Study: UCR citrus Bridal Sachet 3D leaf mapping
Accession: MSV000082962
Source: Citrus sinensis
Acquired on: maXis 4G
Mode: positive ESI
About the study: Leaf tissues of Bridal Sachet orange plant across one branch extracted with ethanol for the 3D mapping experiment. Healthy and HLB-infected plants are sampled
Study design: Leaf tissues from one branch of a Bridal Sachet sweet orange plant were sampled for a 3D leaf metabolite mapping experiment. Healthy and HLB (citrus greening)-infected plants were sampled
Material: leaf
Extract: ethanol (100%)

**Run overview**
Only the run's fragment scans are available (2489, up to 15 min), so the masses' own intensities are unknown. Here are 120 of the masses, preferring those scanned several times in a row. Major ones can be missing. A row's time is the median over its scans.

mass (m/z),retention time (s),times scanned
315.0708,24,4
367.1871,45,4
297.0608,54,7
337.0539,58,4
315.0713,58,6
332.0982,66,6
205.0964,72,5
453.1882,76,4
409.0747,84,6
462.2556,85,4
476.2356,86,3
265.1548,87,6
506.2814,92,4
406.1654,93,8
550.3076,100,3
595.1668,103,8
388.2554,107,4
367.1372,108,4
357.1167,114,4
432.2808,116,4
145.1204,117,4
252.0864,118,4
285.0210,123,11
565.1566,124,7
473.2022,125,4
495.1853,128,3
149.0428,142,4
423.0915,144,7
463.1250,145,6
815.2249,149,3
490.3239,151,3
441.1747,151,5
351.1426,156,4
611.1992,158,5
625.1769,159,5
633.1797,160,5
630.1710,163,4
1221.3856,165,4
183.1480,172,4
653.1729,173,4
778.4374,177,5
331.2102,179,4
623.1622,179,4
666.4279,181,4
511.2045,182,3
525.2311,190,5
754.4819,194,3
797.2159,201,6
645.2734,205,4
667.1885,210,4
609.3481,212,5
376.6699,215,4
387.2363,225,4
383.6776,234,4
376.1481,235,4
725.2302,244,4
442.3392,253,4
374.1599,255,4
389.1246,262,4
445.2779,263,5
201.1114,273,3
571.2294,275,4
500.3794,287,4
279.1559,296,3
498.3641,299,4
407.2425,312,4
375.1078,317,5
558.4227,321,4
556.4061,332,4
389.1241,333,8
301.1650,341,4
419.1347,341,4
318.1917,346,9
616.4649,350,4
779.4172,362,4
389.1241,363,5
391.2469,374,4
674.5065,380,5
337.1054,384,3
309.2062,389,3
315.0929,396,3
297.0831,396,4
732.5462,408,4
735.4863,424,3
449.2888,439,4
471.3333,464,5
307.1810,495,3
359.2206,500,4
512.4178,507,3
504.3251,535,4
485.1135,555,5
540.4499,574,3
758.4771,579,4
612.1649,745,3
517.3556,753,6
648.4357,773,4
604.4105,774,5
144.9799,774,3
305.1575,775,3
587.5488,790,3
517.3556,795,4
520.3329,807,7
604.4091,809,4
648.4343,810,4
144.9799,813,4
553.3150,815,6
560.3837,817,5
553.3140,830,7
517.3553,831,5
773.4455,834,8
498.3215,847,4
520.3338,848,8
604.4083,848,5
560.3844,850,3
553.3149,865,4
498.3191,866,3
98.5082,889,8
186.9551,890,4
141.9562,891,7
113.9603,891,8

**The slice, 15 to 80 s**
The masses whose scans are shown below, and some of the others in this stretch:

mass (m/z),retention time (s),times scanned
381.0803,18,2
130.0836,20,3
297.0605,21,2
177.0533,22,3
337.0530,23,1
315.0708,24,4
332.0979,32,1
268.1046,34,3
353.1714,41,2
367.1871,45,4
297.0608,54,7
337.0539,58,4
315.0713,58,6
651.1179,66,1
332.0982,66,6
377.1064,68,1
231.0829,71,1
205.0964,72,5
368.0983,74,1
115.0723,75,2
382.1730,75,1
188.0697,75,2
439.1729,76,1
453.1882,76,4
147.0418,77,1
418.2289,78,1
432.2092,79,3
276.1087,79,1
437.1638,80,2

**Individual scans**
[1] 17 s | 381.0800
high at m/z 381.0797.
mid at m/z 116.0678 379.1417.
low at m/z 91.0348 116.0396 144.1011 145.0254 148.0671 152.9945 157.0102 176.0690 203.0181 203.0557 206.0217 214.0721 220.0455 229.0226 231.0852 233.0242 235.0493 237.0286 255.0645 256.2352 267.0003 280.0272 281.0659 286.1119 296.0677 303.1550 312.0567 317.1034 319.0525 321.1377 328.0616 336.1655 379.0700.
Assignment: Tentative composition C12H22KO11+. This ion alone may not settle the call.

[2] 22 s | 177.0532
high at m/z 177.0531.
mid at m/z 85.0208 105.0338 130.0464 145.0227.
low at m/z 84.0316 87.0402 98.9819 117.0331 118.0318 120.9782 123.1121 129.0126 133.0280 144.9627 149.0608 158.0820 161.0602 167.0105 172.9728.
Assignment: The ion is C10H9O3+. A better scan would help confirm this.

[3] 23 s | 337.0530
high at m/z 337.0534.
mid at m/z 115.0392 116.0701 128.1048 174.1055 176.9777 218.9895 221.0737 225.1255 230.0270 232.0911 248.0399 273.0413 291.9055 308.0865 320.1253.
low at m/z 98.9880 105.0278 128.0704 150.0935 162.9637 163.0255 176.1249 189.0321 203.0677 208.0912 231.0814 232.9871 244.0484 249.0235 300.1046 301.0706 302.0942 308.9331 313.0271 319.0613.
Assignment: Tentative composition C13H14NaO9+. This ion alone may not settle the call.

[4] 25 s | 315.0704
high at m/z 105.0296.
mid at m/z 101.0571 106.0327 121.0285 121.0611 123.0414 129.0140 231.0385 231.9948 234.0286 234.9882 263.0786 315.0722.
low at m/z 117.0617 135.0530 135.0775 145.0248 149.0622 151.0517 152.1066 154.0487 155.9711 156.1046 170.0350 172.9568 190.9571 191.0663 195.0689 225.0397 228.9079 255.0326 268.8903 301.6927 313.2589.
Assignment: Tentative composition C14H11N4O5+. A better scan would help confirm this.
Peaks:
105.0296 = C2H5N2O3+
121.0285 = C7H5O2+
145.0248 = C4H5N2O4+
231.0385 = C11H7N2O4+
315.0722 = C14H11N4O5+ precursor

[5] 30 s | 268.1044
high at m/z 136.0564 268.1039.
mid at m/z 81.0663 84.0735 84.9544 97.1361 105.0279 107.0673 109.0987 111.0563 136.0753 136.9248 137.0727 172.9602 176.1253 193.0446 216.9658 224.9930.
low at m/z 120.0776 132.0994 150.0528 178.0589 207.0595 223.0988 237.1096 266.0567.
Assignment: The ion is C10H14N5O4+. A better scan would help confirm this. Some main peaks are unassigned, so the spectrum may be mixed.

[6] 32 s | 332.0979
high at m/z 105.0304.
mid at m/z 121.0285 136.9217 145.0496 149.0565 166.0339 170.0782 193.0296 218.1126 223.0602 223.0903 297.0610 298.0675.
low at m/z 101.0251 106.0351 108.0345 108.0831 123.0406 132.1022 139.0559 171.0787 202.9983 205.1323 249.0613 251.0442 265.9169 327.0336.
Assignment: The ion is C13H18NO9+. A better scan would help confirm this. Some main peaks are unassigned, so the spectrum may be mixed.

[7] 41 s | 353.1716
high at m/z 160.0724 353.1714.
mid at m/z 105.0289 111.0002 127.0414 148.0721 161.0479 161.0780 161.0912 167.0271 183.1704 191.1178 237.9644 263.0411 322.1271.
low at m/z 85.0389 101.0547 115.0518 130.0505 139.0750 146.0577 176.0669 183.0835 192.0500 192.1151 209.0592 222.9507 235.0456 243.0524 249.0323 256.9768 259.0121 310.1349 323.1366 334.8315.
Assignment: [M+H]+ of C17H24N2O6; a weak lead is CNCCc1c[nH]c2ccc(OC3OC(CO)C(O)C(O)C3O)cc12 or something close to it. A better scan would help confirm this.
Peaks:
85.0389 = C3H5N2O+
105.0289 = C2H5N2O3+
130.0505 = C5H8NO3+
139.0750 = C8H11O2+
161.0912 = C6H13N2O3+
191.1178 = C11H15N2O+
192.0500 = C6H10NO6+
209.0592 = C14H9O2+
322.1271 = C16H20NO6+
353.1714 = C17H25N2O6+ precursor

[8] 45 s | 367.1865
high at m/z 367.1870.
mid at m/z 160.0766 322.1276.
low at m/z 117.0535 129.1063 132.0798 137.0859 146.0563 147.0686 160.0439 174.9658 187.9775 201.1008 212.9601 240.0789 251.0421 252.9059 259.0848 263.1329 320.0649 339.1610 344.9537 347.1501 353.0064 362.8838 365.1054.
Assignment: Ion C18H27N2O6+, likely [M+H]+ of C18H26N2O6; structure open. A better scan would help confirm this.
Ranked candidates for C18H26N2O6 [M+H]+:
48% CN(C)CCc1c[nH]c2ccc(OC3OC(CO)C(O)C(O)C3O)cc12
17% CN(C)CCc1c[nH]c2cc(OC3OC(CO)C(O)C(O)C3O)ccc12
35% other
Peaks:
117.0535 = C5H9O3+
132.0798 = C9H10N+
160.0766 = C10H10NO+
201.1008 = C12H13N2O+
322.1276 = C16H20NO6+
367.1870 = C18H27N2O6+ precursor

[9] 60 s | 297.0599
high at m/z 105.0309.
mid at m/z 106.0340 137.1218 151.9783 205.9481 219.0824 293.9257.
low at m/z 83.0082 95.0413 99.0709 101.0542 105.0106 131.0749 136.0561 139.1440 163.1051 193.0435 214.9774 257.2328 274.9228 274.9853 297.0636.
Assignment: Tentative composition C13H13O8+. A better scan would help confirm this. Some main peaks are unassigned, so the spectrum may be mixed.

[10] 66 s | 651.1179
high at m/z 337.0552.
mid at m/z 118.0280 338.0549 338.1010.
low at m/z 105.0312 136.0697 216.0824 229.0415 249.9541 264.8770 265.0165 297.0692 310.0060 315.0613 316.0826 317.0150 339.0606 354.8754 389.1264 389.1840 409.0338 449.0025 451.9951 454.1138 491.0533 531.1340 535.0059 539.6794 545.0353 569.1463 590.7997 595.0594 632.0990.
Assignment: Tentative composition C26H28NaO18+. A better scan would help confirm this.
Peaks:
105.0312 = C5H6NaO+
317.0150 = C11H9O11+
337.0552 = C15H13O9+
409.0338 = C15H14NaO12+

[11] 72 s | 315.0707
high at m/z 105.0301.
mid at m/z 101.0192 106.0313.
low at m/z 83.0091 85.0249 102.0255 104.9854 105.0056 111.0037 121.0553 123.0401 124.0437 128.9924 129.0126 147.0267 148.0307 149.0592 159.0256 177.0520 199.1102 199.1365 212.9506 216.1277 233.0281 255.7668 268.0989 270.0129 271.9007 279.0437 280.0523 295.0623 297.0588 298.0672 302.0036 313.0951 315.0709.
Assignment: The ion is C13H15O9+. This ion alone may not settle the call. Some main peaks are unassigned, so the spectrum may be mixed.

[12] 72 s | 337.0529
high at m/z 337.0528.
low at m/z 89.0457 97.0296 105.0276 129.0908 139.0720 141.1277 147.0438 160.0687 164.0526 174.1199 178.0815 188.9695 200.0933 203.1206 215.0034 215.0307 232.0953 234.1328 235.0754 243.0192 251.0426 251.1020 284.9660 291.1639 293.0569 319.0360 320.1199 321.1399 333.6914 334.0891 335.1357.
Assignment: The ion is C13H14NaO9+. This ion alone may not settle the call.

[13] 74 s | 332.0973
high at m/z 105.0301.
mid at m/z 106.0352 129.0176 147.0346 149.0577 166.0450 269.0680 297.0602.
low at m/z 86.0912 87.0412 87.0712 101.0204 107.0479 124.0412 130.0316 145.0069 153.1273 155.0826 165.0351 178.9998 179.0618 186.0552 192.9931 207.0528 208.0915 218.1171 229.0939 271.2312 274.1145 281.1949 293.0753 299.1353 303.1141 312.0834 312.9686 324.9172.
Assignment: The ion is C13H18NO9+. A better scan would help confirm this. Some main peaks are unassigned, so the spectrum may be mixed.

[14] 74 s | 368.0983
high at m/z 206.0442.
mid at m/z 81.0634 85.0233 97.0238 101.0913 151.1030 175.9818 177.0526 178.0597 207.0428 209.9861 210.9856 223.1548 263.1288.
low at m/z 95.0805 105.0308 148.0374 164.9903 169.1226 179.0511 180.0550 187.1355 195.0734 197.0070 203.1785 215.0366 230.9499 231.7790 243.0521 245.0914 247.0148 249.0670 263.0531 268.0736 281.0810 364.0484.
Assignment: Ion C16H18NO9+, likely [M+H]+ of C16H17NO9; structure open. A better scan would help confirm this.
Ranked candidates for C16H17NO9 [M+H]+:
15% Xanthurenate-8-O-glucoside, O=C(O)c1cc(O)c2cccc(OC3OC(CO)C(O)C(O)C3O)c2n1
85% other
Peaks:
148.0374 = C8H6NO2+
175.9818 = C4H2NO7+
177.0526 = C10H9O3+
197.0070 = C8H5O6+
206.0442 = C10H8NO4+
209.9861 = C4H4NO9+
263.0531 = C13H11O6+

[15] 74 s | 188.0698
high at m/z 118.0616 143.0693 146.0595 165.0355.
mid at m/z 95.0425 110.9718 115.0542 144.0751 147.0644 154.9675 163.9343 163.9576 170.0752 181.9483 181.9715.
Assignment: Neutral losses: C2H2O to 146.0595. Fragments with one fitting formula: 115.0542 C9H7+. No formula scored well. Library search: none.

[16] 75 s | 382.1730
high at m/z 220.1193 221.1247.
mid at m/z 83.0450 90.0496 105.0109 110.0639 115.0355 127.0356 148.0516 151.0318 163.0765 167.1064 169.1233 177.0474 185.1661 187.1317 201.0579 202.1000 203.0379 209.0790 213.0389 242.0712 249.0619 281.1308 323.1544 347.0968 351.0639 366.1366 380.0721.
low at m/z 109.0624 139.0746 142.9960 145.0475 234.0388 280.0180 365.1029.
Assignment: The ion is C15H28NO10+. A better scan would help confirm this.

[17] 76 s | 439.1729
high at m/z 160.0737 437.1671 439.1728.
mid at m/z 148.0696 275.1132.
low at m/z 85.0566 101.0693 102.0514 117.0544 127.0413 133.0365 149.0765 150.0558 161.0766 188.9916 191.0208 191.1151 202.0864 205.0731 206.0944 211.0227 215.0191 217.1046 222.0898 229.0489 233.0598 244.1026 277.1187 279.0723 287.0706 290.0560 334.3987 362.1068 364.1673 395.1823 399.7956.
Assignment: The ion is C20H27N2O9+. A better scan would help confirm this.

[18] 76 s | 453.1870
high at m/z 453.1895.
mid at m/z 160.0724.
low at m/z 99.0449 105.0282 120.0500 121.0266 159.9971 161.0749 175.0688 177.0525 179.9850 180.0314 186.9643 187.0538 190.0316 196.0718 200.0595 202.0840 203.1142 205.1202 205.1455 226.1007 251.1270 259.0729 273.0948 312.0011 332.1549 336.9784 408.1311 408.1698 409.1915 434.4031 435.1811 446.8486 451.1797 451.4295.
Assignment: Ion C21H29N2O9+, likely [M+H]+ of C21H28N2O9; structure open. A better scan would help confirm this.
Ranked candidates for C21H28N2O9 [M+H]+:
10% CN(C)CCc1c[nH]c2ccc(OC3OC(COC(=O)CC(=O)O)C(O)C(O)C3O)cc12 (in silico)
5% CN(C)CCc1c[nH]c2cccc(OC3OC(COC(=O)CC(=O)O)C(O)C(O)C3O)c12 (in silico)
85% other
Peaks:
99.0449 = C5H7O2+
105.0282 = C2H5N2O3+
121.0266 = C7H5O2+
177.0525 = C10H9O3+
202.0840 = C12H12NO2+
205.1202 = C13H17O2+
251.1270 = C14H19O4+
259.0729 = C18H11O2+
273.0948 = C12H17O7+
408.1311 = C19H22NO9+
409.1915 = C20H29N2O7+
453.1895 = C21H29N2O9+ precursor

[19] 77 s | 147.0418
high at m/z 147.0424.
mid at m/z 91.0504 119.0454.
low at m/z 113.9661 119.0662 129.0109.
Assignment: Ion C7H8NaO2+, likely [M+Na]+ of C7H8O2; structure open. A better scan would help confirm this.
Peaks:
119.0454 = C6H8NaO+
147.0424 = C7H8NaO2+ precursor

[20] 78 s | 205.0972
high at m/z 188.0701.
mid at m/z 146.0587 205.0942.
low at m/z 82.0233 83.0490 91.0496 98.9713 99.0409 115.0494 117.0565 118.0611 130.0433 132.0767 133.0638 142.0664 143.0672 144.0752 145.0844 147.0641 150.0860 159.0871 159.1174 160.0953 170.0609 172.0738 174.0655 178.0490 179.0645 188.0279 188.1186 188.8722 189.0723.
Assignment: Level 2: Tryptophan | C11H12N2O2 | [M+H]+ | NC(Cc1c[nH]c2ccccc12)C(=O)O.
Peaks:
146.0587 = C9H8NO+
170.0609 = C11H8NO+
188.0701 = C11H10NO2+
205.0942 = C11H13N2O2+ precursor

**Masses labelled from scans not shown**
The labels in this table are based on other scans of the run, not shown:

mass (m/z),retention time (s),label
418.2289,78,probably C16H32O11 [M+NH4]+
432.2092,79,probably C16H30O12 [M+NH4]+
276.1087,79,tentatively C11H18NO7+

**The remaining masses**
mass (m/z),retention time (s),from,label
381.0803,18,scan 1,tentatively C12H22KO11+
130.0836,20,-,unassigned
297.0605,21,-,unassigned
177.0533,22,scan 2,probably C10H9O3+
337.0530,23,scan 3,tentatively C13H14NaO9+
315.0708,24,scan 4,tentatively C14H11N4O5+
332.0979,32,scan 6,probably C13H18NO9+ (the spectrum may be mixed)
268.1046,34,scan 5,probably C10H14N5O4+ (the spectrum may be mixed)
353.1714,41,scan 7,"tentatively CNCCc1c[nH]c2ccc(OC3OC(CO)C(O)C(O)C3O)cc12 or an isomer, C17H24N2O6 [M+H]+"
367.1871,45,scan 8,probably C18H26N2O6 [M+H]+
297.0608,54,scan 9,tentatively C13H13O8+ (the spectrum may be mixed)
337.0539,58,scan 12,probably C13H14NaO9+
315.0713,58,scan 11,probably C13H15O9+ (the spectrum may be mixed)
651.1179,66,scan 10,tentatively C26H28NaO18+
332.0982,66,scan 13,probably C13H18NO9+ (the spectrum may be mixed)
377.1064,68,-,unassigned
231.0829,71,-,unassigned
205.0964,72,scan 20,"putatively Tryptophan, C11H12N2O2 [M+H]+"
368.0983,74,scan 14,probably C16H17NO9 [M+H]+
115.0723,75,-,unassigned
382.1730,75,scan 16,probably C15H28NO10+
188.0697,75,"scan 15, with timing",probably [M+H-NH3]+ of the molecule that gives 205.0964 (putatively Tryptophan)
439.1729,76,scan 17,probably C20H27N2O9+
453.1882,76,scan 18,probably C21H28N2O9 [M+H]+
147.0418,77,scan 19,probably C7H8O2 [M+Na]+
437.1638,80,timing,probably [M+Na]+ of the molecule that gives 432.2092 (C16H30O12)

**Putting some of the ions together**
- At 72 s, 2 masses probably come from one molecule, putatively Tryptophan (C11H12N2O2): 205.0964 [M+H]+ and 188.0697 [M+H-NH3]+.
- At 79 s, 2 masses probably come from one molecule, C16H30O12: 432.2092 [M+NH4]+ and 437.1638 [M+Na]+.